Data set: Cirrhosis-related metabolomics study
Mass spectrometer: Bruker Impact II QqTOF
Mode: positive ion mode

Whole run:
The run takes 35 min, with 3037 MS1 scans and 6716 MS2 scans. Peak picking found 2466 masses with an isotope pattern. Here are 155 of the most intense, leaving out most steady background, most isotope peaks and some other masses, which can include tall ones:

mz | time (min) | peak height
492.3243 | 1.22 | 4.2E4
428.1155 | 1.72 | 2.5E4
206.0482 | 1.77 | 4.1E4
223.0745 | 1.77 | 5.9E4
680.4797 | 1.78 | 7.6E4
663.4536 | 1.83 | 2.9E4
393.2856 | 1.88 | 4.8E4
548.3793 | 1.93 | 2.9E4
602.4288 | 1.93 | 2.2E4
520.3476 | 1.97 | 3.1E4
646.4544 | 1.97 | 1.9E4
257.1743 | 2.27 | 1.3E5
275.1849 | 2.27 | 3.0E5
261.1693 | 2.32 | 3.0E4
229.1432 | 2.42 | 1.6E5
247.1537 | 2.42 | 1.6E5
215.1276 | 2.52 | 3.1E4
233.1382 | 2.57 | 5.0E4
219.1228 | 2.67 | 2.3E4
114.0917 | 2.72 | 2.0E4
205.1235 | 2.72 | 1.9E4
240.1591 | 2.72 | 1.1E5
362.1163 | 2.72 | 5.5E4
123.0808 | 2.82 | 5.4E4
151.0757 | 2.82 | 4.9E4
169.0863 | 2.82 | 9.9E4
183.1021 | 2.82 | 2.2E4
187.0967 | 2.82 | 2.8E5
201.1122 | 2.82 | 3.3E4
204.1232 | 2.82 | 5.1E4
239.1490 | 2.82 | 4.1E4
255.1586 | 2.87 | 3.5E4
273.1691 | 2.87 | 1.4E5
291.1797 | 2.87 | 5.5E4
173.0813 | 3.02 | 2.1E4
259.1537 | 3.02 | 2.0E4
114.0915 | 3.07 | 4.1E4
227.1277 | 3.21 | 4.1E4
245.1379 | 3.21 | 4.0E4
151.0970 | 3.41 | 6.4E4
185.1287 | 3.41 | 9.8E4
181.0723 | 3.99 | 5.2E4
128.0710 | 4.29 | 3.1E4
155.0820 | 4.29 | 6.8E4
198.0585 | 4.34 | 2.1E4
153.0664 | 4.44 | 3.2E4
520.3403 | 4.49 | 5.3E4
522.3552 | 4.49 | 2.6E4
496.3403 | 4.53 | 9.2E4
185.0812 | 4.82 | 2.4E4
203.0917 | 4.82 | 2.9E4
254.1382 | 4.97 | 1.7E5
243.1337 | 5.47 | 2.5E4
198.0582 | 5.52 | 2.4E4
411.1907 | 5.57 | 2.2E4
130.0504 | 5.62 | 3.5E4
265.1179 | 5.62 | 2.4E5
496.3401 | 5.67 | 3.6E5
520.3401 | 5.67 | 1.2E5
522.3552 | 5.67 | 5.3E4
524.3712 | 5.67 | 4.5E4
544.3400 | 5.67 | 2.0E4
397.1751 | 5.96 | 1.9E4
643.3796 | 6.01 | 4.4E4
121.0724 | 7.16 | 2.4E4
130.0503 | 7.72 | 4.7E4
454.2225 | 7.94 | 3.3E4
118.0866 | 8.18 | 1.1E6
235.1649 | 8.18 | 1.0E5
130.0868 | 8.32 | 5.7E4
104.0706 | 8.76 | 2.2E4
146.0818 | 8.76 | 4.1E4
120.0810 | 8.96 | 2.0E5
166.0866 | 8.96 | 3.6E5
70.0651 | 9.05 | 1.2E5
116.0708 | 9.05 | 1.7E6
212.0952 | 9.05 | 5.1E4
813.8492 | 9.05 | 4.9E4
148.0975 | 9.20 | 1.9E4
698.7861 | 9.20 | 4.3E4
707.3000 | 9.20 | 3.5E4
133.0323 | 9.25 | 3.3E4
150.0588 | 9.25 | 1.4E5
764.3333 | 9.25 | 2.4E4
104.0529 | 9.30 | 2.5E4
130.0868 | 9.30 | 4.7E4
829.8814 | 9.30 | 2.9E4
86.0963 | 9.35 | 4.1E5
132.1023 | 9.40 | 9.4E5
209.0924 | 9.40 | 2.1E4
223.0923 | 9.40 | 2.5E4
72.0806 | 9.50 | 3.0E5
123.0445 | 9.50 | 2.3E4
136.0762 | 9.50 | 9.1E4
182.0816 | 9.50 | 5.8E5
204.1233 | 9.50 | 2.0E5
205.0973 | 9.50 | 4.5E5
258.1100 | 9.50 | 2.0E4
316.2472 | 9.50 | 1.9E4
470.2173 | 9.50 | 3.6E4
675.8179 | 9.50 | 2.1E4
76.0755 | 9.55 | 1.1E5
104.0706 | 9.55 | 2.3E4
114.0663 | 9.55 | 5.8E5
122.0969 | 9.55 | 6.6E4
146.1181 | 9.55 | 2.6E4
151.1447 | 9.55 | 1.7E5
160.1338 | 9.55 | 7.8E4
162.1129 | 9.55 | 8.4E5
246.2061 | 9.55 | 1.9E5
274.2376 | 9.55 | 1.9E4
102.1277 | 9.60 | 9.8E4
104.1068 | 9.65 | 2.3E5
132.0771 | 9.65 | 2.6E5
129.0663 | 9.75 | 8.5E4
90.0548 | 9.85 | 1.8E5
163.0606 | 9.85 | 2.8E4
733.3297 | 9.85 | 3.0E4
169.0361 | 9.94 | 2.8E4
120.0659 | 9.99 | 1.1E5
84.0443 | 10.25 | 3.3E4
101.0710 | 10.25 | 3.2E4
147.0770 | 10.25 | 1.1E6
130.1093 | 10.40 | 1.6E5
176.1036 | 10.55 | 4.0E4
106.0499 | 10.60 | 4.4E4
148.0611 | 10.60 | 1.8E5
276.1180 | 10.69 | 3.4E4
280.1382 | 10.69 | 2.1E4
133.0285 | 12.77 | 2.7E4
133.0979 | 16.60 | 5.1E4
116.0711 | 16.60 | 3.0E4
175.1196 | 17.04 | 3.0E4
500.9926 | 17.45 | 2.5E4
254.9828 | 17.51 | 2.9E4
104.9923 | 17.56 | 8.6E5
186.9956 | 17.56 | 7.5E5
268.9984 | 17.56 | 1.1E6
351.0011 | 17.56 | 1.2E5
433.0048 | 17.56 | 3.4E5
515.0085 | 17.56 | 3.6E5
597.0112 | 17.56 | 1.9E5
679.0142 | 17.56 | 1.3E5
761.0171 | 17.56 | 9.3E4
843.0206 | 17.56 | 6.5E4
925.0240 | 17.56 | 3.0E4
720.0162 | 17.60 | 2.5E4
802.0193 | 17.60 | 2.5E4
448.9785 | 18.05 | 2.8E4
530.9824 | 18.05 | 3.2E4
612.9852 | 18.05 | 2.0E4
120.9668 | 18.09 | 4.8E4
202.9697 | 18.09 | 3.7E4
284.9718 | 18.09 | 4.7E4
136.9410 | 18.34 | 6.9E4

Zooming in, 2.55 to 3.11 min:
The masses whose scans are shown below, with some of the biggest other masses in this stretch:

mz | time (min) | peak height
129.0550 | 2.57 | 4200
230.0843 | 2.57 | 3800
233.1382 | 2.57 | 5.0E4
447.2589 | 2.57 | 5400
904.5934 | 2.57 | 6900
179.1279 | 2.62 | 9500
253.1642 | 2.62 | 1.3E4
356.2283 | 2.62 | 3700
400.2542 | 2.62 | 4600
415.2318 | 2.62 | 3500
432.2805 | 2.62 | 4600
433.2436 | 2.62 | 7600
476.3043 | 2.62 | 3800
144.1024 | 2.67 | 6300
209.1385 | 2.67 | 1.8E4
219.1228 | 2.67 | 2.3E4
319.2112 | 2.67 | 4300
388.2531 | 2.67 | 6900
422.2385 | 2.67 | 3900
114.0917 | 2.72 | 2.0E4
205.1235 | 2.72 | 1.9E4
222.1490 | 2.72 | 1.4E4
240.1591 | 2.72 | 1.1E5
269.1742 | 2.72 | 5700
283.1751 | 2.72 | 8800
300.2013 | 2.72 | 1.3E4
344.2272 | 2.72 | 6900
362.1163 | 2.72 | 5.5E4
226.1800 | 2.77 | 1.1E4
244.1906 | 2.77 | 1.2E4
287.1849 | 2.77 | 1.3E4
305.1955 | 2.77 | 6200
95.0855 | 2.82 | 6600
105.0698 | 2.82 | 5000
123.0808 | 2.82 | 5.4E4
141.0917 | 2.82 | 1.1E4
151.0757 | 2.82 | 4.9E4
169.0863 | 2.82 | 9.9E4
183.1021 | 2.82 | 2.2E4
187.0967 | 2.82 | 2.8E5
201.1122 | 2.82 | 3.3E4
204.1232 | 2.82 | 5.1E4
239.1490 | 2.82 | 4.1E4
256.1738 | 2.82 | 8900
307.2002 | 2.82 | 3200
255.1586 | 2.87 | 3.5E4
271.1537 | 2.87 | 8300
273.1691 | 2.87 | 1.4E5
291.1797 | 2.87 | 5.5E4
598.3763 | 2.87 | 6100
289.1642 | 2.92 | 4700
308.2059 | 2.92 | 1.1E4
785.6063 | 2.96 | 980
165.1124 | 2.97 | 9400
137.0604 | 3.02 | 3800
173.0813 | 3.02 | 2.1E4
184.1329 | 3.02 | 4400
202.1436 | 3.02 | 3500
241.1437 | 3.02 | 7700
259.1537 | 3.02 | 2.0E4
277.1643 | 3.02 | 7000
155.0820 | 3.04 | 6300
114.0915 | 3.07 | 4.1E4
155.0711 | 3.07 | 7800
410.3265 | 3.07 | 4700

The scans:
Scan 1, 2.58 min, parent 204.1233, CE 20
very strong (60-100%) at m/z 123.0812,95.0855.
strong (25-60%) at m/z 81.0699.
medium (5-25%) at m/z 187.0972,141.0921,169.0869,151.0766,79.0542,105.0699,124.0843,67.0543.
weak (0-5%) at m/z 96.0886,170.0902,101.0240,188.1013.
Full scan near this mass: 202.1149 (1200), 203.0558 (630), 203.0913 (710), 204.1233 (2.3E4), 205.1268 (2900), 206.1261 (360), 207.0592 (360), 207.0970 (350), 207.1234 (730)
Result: Likely formula C9H14O4 ([M+NH4]+, ion C9H18NO4+). (p = 0.96).
Peak assignments: 67.0543: C5H7+ | 79.0542: C6H7+ | 81.0699: C6H9+ | 95.0855: C7H11+ | 105.0699: C8H9+ | 123.0812: C8H11O+ | 141.0921: C8H13O2+ | 151.0766: C9H11O2+ | 169.0869: C9H13O3+ | 187.0972: C9H15O4+

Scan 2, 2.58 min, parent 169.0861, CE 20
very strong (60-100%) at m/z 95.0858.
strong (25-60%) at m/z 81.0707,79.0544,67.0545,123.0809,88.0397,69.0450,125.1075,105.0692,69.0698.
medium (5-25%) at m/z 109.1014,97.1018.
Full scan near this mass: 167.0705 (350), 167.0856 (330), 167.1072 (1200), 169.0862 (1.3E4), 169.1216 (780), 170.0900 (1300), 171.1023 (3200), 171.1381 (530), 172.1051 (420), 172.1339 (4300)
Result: Elutes with scan 1, and together they fit one molecule, C9H14O4, as [M+NH4]+ there and [M+H-H2O]+ here. The ion is then C9H13O3+.
Peak assignments: 67.0545: C5H7+ | 69.0698: C5H9+ | 79.0544: C6H7+ | 81.0707: C6H9+ | 95.0858: C7H11+ | 97.1018: C7H13+ | 105.0692: C8H9+ | 123.0809: C8H11O+

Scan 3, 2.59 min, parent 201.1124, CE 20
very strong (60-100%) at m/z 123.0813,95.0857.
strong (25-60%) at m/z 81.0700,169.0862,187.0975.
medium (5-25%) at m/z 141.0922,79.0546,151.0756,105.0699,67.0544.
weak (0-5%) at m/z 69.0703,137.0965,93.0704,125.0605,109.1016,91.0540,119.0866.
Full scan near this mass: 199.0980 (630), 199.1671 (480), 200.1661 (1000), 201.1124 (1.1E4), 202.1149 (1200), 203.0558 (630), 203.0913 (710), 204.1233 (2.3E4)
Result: Composition C10H17O4+; not identified further. (p = 0.92).
Peak assignments: 67.0544: C5H7+ | 69.0703: C5H9+ | 79.0546: C6H7+ | 81.0700: C6H9+ | 93.0704: C7H9+ | 95.0857: C7H11+ | 105.0699: C8H9+ | 123.0813: C8H11O+ | 137.0965: C9H13O+ | 141.0922: C8H13O2+ | 151.0756: C9H11O2+ | 169.0862: C9H13O3+ | 187.0975: C9H15O4+

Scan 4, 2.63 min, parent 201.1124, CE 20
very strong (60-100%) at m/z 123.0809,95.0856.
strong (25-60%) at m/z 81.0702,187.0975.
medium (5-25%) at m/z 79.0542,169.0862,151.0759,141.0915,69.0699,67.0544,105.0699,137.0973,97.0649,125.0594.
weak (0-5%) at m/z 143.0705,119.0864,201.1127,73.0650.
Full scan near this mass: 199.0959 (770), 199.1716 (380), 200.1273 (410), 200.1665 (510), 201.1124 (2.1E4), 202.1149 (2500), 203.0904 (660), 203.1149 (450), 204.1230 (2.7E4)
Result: Composition C10H17O4+; not identified further. (p = 0.92).
Peak assignments: 67.0544: C5H7+ | 69.0699: C5H9+ | 79.0542: C6H7+ | 81.0702: C6H9+ | 95.0856: C7H11+ | 97.0649: C6H9O+ | 105.0699: C8H9+ | 123.0809: C8H11O+ | 125.0594: C7H9O2+ | 137.0973: C9H13O+ | 141.0915: C8H13O2+ | 143.0705: C7H11O3+ | 151.0759: C9H11O2+ | 169.0862: C9H13O3+ | 187.0975: C9H15O4+ | 201.1127: C10H17O4+ precursor

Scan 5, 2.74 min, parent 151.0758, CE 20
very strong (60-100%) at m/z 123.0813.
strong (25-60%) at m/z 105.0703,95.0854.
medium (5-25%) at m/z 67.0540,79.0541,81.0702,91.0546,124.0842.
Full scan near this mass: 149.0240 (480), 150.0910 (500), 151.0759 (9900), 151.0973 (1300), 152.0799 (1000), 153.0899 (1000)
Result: Comes out with scan 1, and together they fit one molecule, C9H14O4, as [M+NH4]+ there and [M+H-2H2O]+ here. That would make the ion C9H11O2+.
Peak assignments: 67.0540: C5H7+ | 79.0541: C6H7+ | 81.0702: C6H9+ | 91.0546: C7H7+ | 95.0854: C7H11+ | 105.0703: C8H9+ | 123.0813: C8H11O+

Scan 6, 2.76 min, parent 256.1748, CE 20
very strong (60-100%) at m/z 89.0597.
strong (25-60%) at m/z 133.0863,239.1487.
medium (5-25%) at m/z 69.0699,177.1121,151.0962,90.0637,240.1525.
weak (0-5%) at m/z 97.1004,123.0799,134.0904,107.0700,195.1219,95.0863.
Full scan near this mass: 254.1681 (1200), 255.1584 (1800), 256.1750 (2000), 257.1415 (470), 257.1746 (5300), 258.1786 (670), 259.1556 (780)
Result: [M+NH4]+ of C10H22O6: pentaethylene glycol, OCCOCCOCCOCCOCCO. (p = 0.90). Class: Organooxygen compounds.
Chance of each structure for C10H22O6 [M+NH4]+: pentaethylene glycol, OCCOCCOCCOCCOCCO 90% | not listed 10%
Peak assignments: 69.0699: C5H9+ | 89.0597: C4H9O2+ | 97.1004: C7H13+ | 123.0799: C8H11O+ | 133.0863: C6H13O3+ | 151.0962: C6H15O4+ | 177.1121: C8H17O4+ | 239.1487: C10H23O6+

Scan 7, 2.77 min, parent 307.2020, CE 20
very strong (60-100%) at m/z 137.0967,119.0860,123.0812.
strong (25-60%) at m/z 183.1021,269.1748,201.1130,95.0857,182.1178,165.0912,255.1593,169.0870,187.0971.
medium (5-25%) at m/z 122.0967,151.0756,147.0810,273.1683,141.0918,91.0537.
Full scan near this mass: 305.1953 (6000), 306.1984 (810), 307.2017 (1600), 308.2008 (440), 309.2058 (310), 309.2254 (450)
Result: Formula candidates: C17H27N2O3+ 0.19. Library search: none.

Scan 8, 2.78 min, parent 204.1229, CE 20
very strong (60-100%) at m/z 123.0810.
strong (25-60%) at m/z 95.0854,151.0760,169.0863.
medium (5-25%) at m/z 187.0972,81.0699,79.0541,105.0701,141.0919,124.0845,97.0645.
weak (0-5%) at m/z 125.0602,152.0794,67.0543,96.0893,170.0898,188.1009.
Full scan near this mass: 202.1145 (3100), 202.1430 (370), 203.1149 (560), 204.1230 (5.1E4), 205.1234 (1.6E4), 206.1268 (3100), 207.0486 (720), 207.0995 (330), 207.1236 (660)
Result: Mass differences fit NH3 to 187.0972, H2O + NH3 to 169.0863. No confident formula. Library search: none. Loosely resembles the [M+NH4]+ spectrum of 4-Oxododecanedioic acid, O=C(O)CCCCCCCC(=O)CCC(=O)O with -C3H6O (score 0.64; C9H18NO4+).

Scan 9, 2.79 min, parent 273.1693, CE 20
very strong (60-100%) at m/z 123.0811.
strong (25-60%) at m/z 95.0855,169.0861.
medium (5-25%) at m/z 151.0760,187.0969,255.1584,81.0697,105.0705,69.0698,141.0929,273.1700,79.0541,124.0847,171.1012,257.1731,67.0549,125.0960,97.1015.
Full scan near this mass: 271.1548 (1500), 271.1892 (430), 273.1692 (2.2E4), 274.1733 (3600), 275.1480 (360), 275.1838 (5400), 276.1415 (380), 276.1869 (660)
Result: Composition C14H25O5+; not identified further. (p = 0.99).
Peak assignments: 67.0549: C5H7+ | 69.0698: C5H9+ | 79.0541: C6H7+ | 81.0697: C6H9+ | 95.0855: C7H11+ | 97.1015: C7H13+ | 105.0705: C8H9+ | 123.0811: C8H11O+ | 125.0960: C8H13O+ | 141.0929: C8H13O2+ | 169.0861: C9H13O3+ | 171.1012: C9H15O3+ | 187.0969: C9H15O4+ | 255.1584: C14H23O4+ | 273.1700: C14H25O5+ precursor

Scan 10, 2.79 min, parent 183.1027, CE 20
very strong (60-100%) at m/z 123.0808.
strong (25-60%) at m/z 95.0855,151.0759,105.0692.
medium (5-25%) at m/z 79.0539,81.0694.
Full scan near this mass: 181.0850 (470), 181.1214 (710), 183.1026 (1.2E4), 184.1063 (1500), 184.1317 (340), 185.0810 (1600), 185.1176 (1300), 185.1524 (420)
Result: Likely formula C10H14O3 ([M+H]+, ion C10H15O3+). (p = 0.73).
Peak assignments: 79.0539: C6H7+ | 81.0694: C6H9+ | 95.0855: C7H11+ | 105.0692: C8H9+ | 123.0808: C8H11O+ | 151.0759: C9H11O2+

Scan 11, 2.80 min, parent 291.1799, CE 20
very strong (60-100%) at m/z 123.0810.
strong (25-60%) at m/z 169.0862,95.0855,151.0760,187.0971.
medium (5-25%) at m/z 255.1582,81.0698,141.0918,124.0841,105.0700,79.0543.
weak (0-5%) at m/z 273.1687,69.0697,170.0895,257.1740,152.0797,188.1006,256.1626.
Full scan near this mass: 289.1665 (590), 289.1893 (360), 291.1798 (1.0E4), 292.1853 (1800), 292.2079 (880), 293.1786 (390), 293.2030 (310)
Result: Likely formula C14H26O6 ([M+H]+, ion C14H27O6+). (p = 0.99).
Peak assignments: 69.0697: C5H9+ | 79.0543: C6H7+ | 81.0698: C6H9+ | 95.0855: C7H11+ | 105.0700: C8H9+ | 123.0810: C8H11O+ | 141.0918: C8H13O2+ | 151.0760: C9H11O2+ | 187.0971: C9H15O4+ | 255.1582: C14H23O4+ | 273.1687: C14H25O5+

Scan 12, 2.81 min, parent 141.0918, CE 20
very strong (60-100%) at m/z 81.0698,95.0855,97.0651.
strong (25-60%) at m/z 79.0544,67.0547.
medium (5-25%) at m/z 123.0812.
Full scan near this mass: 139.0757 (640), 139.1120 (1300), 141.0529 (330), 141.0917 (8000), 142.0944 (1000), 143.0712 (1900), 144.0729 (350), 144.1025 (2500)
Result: This mass peaks at the same time as that of scan 1, whose fragments include this mass, so it may be a piece broken off in the ion source. Going by this scan only: Composition C8H13O2+; not identified further. (p = 1.00).
Peak assignments: 67.0547: C5H7+ | 79.0544: C6H7+ | 81.0698: C6H9+ | 95.0855: C7H11+ | 97.0651: C6H9O+ | 123.0812: C8H11O+

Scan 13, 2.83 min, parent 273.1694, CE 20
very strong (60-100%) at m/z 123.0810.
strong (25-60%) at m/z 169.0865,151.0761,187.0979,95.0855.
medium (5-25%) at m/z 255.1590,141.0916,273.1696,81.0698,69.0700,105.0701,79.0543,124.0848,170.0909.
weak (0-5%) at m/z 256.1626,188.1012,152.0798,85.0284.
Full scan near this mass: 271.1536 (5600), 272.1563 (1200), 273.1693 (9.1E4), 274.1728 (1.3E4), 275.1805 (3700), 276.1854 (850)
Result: Appears at about the same time as scan 11, and together they fit one molecule, C14H26O6, as [M+H]+ there and [M+H-H2O]+ here. The ion is then C14H25O5+.
Peak assignments: 69.0700: C5H9+ | 79.0543: C6H7+ | 81.0698: C6H9+ | 95.0855: C7H11+ | 105.0701: C8H9+ | 123.0810: C8H11O+ | 141.0916: C8H13O2+ | 169.0865: C9H13O3+ | 187.0979: C9H15O4+ | 255.1590: C14H23O4+ | 273.1696: C14H25O5+ precursor

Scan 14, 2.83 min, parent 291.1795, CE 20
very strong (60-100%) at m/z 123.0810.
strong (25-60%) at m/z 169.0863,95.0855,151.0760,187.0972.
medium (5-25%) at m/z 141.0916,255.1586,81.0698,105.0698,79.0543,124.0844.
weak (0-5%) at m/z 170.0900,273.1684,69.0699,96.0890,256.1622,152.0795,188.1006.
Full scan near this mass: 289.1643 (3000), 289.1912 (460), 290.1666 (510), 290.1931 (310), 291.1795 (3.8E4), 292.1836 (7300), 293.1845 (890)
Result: Likely formula C14H26O6 ([M+H]+, ion C14H27O6+). (p = 0.99).
Peak assignments: 79.0543: C6H7+ | 81.0698: C6H9+ | 95.0855: C7H11+ | 105.0698: C8H9+ | 123.0810: C8H11O+ | 141.0916: C8H13O2+ | 151.0760: C9H11O2+ | 187.0972: C9H15O4+ | 255.1586: C14H23O4+

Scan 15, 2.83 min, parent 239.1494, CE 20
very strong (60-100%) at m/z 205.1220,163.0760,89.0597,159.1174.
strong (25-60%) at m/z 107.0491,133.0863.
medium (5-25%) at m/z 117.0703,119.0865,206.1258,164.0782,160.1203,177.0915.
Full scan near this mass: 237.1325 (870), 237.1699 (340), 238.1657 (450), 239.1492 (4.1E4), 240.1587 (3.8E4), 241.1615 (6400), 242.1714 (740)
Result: Elutes with scan 6, and the two masses fit one molecule, C10H22O6, as [M+NH4]+ there and [M+H]+ here. The ion is then C10H23O6+.

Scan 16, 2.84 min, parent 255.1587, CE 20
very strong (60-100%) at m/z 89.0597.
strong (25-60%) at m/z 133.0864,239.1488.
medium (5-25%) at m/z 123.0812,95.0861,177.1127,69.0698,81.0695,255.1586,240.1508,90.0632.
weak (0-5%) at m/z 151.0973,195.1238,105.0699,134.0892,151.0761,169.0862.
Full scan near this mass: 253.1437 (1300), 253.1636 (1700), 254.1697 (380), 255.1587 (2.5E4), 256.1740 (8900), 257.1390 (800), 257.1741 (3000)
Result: Comes out with scan 11, which has this ion among its fragments, so it may be a piece broken off in the ion source. Without that clue: Tentative composition C14H23O4+. This ion alone may not settle the call. (p = 0.72).
Peak assignments: 69.0698: C5H9+ | 81.0695: C6H9+ | 95.0861: C7H11+ | 123.0812: C8H11O+ | 151.0973: C6H15O4+ | 255.1586: C14H23O4+ precursor

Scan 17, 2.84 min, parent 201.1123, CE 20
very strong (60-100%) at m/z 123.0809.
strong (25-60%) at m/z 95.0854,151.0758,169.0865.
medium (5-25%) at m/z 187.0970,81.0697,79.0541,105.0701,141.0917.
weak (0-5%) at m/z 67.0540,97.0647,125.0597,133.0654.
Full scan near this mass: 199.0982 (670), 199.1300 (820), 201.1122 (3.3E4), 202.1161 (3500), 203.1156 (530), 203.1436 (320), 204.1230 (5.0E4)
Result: Composition C10H17O4+; not identified further. (p = 0.92).
Peak assignments: 67.0540: C5H7+ | 79.0541: C6H7+ | 81.0697: C6H9+ | 95.0854: C7H11+ | 97.0647: C6H9O+ | 105.0701: C8H9+ | 123.0809: C8H11O+ | 141.0917: C8H13O2+ | 151.0758: C9H11O2+ | 169.0865: C9H13O3+ | 187.0970: C9H15O4+

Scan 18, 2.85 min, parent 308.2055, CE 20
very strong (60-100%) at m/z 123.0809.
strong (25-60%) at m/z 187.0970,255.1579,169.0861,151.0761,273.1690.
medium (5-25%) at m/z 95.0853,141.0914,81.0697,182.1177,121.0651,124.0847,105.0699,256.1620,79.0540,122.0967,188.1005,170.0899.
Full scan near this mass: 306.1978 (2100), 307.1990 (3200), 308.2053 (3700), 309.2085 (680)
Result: Elutes with scan 11, and together they fit one molecule, C14H26O6, as [M+H]+ there and [M+NH4]+ here. So this ion is probably C14H30NO6+.
Peak assignments: 79.0540: C6H7+ | 81.0697: C6H9+ | 95.0853: C7H11+ | 105.0699: C8H9+ | 121.0651: C8H9O+ | 123.0809: C8H11O+ | 141.0914: C8H13O2+ | 151.0761: C9H11O2+ | 169.0861: C9H13O3+ | 255.1579: C14H23O4+ | 273.1690: C14H25O5+

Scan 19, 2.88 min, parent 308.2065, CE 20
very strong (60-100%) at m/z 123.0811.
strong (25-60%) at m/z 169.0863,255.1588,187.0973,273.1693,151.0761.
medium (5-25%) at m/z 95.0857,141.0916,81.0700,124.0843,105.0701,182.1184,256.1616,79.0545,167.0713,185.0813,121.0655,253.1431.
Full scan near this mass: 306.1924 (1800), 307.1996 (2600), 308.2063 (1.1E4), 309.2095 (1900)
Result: Appears at about the same time as scan 11, and the two masses fit one molecule, C14H26O6, as [M+H]+ there and [M+NH4]+ here. That would make the ion C14H30NO6+.
Peak assignments: 79.0545: C6H7+ | 81.0700: C6H9+ | 95.0857: C7H11+ | 105.0701: C8H9+ | 121.0655: C8H9O+ | 123.0811: C8H11O+ | 141.0916: C8H13O2+ | 151.0761: C9H11O2+ | 167.0713: C9H11O3+ | 169.0863: C9H13O3+ | 255.1588: C14H23O4+ | 273.1693: C14H25O5+

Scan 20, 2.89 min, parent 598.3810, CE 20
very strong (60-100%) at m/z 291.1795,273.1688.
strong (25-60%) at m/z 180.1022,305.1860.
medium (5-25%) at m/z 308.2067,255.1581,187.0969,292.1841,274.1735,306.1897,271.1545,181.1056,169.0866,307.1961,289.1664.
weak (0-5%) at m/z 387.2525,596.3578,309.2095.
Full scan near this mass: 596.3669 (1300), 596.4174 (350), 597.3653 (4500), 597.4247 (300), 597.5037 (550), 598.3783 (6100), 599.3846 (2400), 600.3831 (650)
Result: Appears at about the same time as scan 11, and the two masses fit one molecule, C14H26O6, as [M+H]+ there and [2M+NH4]+ here. Going by this scan only: Formula candidates: C28H56NO12+ 0.36. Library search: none.

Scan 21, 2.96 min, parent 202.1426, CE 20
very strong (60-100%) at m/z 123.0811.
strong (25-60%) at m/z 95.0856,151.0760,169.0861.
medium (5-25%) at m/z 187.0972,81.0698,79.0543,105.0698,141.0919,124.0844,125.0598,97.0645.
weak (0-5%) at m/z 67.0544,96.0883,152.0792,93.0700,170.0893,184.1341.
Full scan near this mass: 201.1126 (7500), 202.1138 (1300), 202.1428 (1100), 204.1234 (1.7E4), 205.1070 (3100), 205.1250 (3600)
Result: Composition C10H20NO3+; not identified further. (p = 0.99).
Peak assignments: 67.0544: C5H7+ | 79.0543: C6H7+ | 81.0698: C6H9+ | 95.0856: C7H11+ | 97.0645: C6H9O+ | 105.0698: C8H9+ | 123.0811: C8H11O+ | 125.0598: C7H9O2+ | 141.0919: C8H13O2+

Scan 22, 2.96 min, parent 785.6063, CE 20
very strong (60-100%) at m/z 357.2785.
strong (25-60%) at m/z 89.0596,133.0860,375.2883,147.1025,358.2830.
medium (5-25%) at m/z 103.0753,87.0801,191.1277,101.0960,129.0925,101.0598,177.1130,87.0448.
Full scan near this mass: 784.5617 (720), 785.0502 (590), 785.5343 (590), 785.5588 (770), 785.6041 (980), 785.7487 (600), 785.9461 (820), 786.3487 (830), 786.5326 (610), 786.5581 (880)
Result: Fragments with one fitting formula: 89.0596 C4H9O2+, 87.0448 C4H7O2+. Possible markers: 89.0596 (polyethylene glycol unit). No confident formula. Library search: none. The spectrum may be mixed.

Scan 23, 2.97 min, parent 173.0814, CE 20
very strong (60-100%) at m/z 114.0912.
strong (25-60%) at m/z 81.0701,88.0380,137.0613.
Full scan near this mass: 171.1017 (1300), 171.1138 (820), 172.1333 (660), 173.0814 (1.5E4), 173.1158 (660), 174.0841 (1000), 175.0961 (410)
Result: Tentative composition C8H13O4+. Some main peaks are unassigned, so the spectrum may be mixed.

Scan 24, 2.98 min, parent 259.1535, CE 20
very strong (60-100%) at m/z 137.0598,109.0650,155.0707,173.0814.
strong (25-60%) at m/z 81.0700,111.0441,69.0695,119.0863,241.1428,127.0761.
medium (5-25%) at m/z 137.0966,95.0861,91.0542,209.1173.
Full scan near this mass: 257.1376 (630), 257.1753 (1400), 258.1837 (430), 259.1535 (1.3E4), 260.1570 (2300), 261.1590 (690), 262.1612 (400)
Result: Composition C13H23O5+; not identified further. (p = 0.99).
Peak assignments: 69.0695: C5H9+ | 81.0700: C6H9+ | 91.0542: C7H7+ | 95.0861: C7H11+ | 109.0650: C7H9O+ | 111.0441: C6H7O2+ | 119.0863: C9H11+ | 127.0761: C7H11O2+ | 137.0598: C8H9O2+ | 137.0966: C9H13O+ | 155.0707: C8H11O3+ | 173.0814: C8H13O4+ | 209.1173: C12H17O3+ | 241.1428: C13H21O4+

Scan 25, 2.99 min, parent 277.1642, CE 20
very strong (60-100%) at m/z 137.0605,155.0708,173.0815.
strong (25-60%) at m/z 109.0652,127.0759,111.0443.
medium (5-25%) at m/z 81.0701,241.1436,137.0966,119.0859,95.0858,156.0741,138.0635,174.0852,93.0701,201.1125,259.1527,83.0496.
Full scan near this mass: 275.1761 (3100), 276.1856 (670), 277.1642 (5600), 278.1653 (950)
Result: Composition C13H25O6+; not identified further. This ion alone may not settle the call. (p = 0.97).
Peak assignments: 81.0701: C6H9+ | 83.0496: C5H7O+ | 93.0701: C7H9+ | 95.0858: C7H11+ | 109.0652: C7H9O+ | 111.0443: C6H7O2+ | 119.0859: C9H11+ | 127.0759: C7H11O2+ | 137.0605: C8H9O2+ | 137.0966: C9H13O+ | 173.0815: C8H13O4+ | 201.1125: C10H17O4+ | 241.1436: C13H21O4+ | 259.1527: C13H23O5+

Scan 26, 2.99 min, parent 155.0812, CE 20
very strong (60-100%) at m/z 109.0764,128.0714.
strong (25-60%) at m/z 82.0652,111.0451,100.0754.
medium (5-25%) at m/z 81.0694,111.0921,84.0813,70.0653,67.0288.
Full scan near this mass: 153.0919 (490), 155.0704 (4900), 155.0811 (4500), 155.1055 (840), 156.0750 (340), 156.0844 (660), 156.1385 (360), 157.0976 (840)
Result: [M+H]+ of C7H10N2O2; best candidate, uncertain: 1-(cyanomethyl)pyrrolidine-2-carboxylic acid, N#CCN1CCCC1C(=O)O. (p = 0.67) Class: Carboxylic acids and derivatives. This scan alone may not settle the call. The spectrum may be mixed.
Chance of each structure for C7H10N2O2 [M+H]+: 1-(cyanomethyl)pyrrolidine-2-carboxylic acid, N#CCN1CCCC1C(=O)O 67% | not listed 33%
Peak assignments: 67.0288: C3H3N2+ | 70.0653: C4H8N+ | 81.0694: C6H9+ | 82.0652: C5H8N+ | 84.0813: C5H10N+ | 100.0754: C5H10NO+ | 109.0764: C6H9N2+ | 111.0451: C6H7O2+ | 111.0921: C6H11N2+ | 128.0714: C6H10NO2+

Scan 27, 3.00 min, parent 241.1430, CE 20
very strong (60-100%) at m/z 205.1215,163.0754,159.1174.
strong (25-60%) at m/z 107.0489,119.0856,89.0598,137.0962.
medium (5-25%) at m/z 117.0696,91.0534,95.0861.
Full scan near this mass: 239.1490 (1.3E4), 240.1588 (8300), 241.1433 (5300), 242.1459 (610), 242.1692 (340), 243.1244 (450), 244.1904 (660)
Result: Appears at about the same time as scan 24, which has this ion among its fragments, so it may be a piece broken off in the ion source. Without that clue: Tentative composition C13H21O4+. (p = 0.82).
Peak assignments: 89.0598: C4H9O2+ | 91.0534: C7H7+ | 95.0861: C7H11+ | 107.0489: C7H7O+ | 117.0696: C9H9+ | 119.0856: C9H11+ | 137.0962: C9H13O+ | 159.1174: C12H15+ | 163.0754: C10H11O2+ | 205.1215: C13H17O2+

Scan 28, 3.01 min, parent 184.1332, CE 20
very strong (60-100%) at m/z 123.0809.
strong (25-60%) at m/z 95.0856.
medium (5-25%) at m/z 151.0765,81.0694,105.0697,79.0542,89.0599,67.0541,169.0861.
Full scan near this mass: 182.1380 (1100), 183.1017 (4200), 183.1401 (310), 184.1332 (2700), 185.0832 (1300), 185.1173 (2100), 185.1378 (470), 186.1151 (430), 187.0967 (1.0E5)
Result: Composition C10H18NO2+; not identified further. (p = 1.00).
Peak assignments: 67.0541: C5H7+ | 79.0542: C6H7+ | 81.0694: C6H9+ | 95.0856: C7H11+ | 105.0697: C8H9+ | 123.0809: C8H11O+

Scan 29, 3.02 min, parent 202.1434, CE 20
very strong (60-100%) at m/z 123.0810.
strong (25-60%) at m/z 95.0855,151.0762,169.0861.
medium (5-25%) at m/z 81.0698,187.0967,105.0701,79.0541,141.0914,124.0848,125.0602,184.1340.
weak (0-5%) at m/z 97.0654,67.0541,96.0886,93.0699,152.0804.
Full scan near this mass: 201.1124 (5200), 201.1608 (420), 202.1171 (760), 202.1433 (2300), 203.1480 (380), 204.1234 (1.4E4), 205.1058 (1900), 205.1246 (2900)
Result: Composition C10H20NO3+; not identified further. (p = 0.99).
Peak assignments: 67.0541: C5H7+ | 79.0541: C6H7+ | 81.0698: C6H9+ | 95.0855: C7H11+ | 97.0654: C6H9O+ | 105.0701: C8H9+ | 123.0810: C8H11O+ | 125.0602: C7H9O2+ | 141.0914: C8H13O2+ | 184.1340: C10H18NO2+

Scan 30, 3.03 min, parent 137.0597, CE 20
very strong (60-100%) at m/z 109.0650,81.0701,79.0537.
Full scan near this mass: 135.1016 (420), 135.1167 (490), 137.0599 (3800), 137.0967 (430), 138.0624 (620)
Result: Comes out with scan 23, whose fragments include this mass, so it may be a piece broken off in the ion source. Without that clue: Composition C8H9O2+; not identified further. (p = 1.00).
Peak assignments: 79.0537: C6H7+ | 81.0701: C6H9+ | 109.0650: C7H9O+

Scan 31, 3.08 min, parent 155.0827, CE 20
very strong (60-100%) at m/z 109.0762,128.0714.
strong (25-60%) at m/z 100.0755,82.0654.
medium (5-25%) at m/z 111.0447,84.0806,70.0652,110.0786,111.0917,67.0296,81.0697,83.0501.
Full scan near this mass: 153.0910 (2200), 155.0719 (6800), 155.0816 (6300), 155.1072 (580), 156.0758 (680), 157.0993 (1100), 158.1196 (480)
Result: Likely 1-(cyanomethyl)pyrrolidine-2-carboxylic acid, N#CCN1CCCC1C(=O)O (C7H10N2O2, [M+H]+). (p = 0.71) Class: Carboxylic acids and derivatives. The spectrum may be mixed.
Chance of each structure for C7H10N2O2 [M+H]+: 1-(cyanomethyl)pyrrolidine-2-carboxylic acid, N#CCN1CCCC1C(=O)O 71% | not listed 29%
Peak assignments: 67.0296: C3H3N2+ | 70.0652: C4H8N+ pyrrolinium (proline/pyrrolidine immonium) | 81.0697: C6H9+ | 82.0654: C5H8N+ | 83.0501: C5H7O+ | 84.0806: C5H10N+ | 100.0755: C5H10NO+ | 109.0762: C6H9N2+ | 111.0447: C6H7O2+ | 111.0917: C6H11N2+ | 128.0714: C6H10NO2+

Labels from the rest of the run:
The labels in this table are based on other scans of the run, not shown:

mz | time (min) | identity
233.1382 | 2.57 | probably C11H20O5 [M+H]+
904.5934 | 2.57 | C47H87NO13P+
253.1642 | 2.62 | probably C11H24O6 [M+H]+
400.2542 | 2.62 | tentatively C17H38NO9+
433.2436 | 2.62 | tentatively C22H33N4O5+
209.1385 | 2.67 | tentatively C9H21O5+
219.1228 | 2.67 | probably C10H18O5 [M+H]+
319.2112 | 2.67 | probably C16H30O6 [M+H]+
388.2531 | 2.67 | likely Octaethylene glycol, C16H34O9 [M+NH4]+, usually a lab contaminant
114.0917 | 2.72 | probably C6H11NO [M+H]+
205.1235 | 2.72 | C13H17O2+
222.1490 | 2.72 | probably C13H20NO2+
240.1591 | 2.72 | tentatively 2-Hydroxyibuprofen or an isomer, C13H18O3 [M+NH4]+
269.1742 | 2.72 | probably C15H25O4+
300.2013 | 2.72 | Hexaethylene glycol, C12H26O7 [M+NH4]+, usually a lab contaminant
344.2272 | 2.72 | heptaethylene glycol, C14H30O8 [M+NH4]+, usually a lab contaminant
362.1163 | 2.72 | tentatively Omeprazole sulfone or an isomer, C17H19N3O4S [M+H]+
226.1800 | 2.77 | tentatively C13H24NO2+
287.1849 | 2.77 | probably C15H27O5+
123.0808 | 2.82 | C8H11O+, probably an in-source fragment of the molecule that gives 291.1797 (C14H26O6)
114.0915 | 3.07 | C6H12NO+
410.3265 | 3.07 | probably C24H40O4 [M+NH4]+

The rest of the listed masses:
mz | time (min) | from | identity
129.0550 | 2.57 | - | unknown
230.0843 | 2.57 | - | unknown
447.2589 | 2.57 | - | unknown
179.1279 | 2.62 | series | likely a PEG-type polymer or detergent, one of a series with steps of C2H4O
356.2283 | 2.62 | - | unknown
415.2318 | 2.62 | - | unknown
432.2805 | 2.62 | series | likely a PEG-type polymer or detergent, one of a series with steps of C2H4O
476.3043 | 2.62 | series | likely a PEG-type polymer or detergent, one of a series with steps of C2H4O
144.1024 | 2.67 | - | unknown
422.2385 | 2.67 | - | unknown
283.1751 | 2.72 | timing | probably [M+H]+ of the molecule that gives 300.2013 (Hexaethylene glycol), usually a lab contaminant
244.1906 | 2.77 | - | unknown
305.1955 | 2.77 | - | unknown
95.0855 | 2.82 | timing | probably an in-source fragment of the molecule that gives 291.1797 (C14H26O6)
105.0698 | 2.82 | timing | probably an in-source fragment of the molecule that gives 204.1232 (C9H14O4)
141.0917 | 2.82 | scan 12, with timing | C8H13O2+, probably an in-source fragment of the molecule that gives 291.1797 (C14H26O6)
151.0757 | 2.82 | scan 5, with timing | C9H11O2+, probably an in-source fragment of the molecule that gives 291.1797 (C14H26O6)
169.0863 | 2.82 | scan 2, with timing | probably [M+H-H2O]+ of the molecule that gives 204.1232 (C9H14O4)
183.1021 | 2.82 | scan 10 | probably C10H14O3 [M+H]+
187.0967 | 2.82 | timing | probably [M+H]+ of the molecule that gives 204.1232 (C9H14O4)
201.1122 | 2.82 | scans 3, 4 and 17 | C10H17O4+, in a PEG-type series, so probably a contaminant
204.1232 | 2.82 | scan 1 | probably C9H14O4 [M+NH4]+
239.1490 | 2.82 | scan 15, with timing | probably [M+H]+ of the molecule that gives 256.1738 (pentaethylene glycol), usually a lab contaminant
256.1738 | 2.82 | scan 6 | pentaethylene glycol, C10H22O6 [M+NH4]+, usually a lab contaminant
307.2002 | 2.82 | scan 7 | unknown
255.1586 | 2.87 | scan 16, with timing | C14H23O4+, probably an in-source fragment of the molecule that gives 291.1797 (C14H26O6)
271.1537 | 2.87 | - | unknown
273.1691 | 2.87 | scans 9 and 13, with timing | probably [M+H-H2O]+ of the molecule that gives 291.1797 (C14H26O6)
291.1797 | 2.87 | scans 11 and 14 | probably C14H26O6 [M+H]+
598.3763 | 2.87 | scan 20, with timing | probably [2M+NH4]+ of the molecule that gives 291.1797 (C14H26O6)
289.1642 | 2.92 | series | likely a PEG-type polymer or detergent, one of a series with steps of C2H4O
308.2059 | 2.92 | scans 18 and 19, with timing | probably [M+NH4]+ of the molecule that gives 291.1797 (C14H26O6)
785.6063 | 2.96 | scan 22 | unknown
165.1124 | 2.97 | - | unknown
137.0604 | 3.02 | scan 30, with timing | C8H9O2+, probably an in-source fragment of the molecule that gives 173.0813 (tentatively C8H13O4+)
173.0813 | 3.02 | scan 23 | tentatively C8H13O4+ (the spectrum may be mixed)
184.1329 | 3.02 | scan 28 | C10H18NO2+
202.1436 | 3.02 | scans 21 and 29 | C10H20NO3+
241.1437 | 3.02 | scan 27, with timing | probably [M+H-2H2O]+ of the molecule that gives 277.1643 (C13H24O6)
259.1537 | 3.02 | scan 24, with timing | probably [M+H-H2O]+ of the molecule that gives 277.1643 (C13H24O6)
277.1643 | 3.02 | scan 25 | probably C13H25O6+, which with 259.1537 and 241.1437 fits [M+H]+ of C13H24O6
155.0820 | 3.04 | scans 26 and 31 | likely 1-(cyanomethyl)pyrrolidine-2-carboxylic acid, C7H10N2O2 [M+H]+ (the spectrum may be mixed)
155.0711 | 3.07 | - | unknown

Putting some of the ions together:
- At 2.72 min, 2 masses probably come from one molecule, Hexaethylene glycol (C12H26O7), usually a lab contaminant: 300.2013 [M+NH4]+ and 283.1751 [M+H]+.
- At 2.82 min, 2 masses probably come from one molecule, pentaethylene glycol (C10H22O6), usually a lab contaminant: 256.1738 [M+NH4]+ and 239.1490 [M+H]+.
- At 2.82 min, 4 masses probably come from one molecule, C9H14O4: 204.1232 [M+NH4]+, 187.0967 [M+H]+, 169.0863 [M+H-H2O]+ and 105.0698 fragment.
- At 2.87 min, 9 masses probably come from one molecule, C14H26O6: 291.1797 [M+H]+, 308.2059 [M+NH4]+, 273.1691 [M+H-H2O]+, 598.3763 [2M+NH4]+, 95.0855 fragment, 123.0808 fragment, 141.0917 fragment, 151.0757 fragment and 255.1586 fragment.
- At 3.02 min, 3 masses probably come from one molecule, C13H24O6: 277.1643 [M+H]+, 259.1537 [M+H-H2O]+ and 241.1437 [M+H-2H2O]+.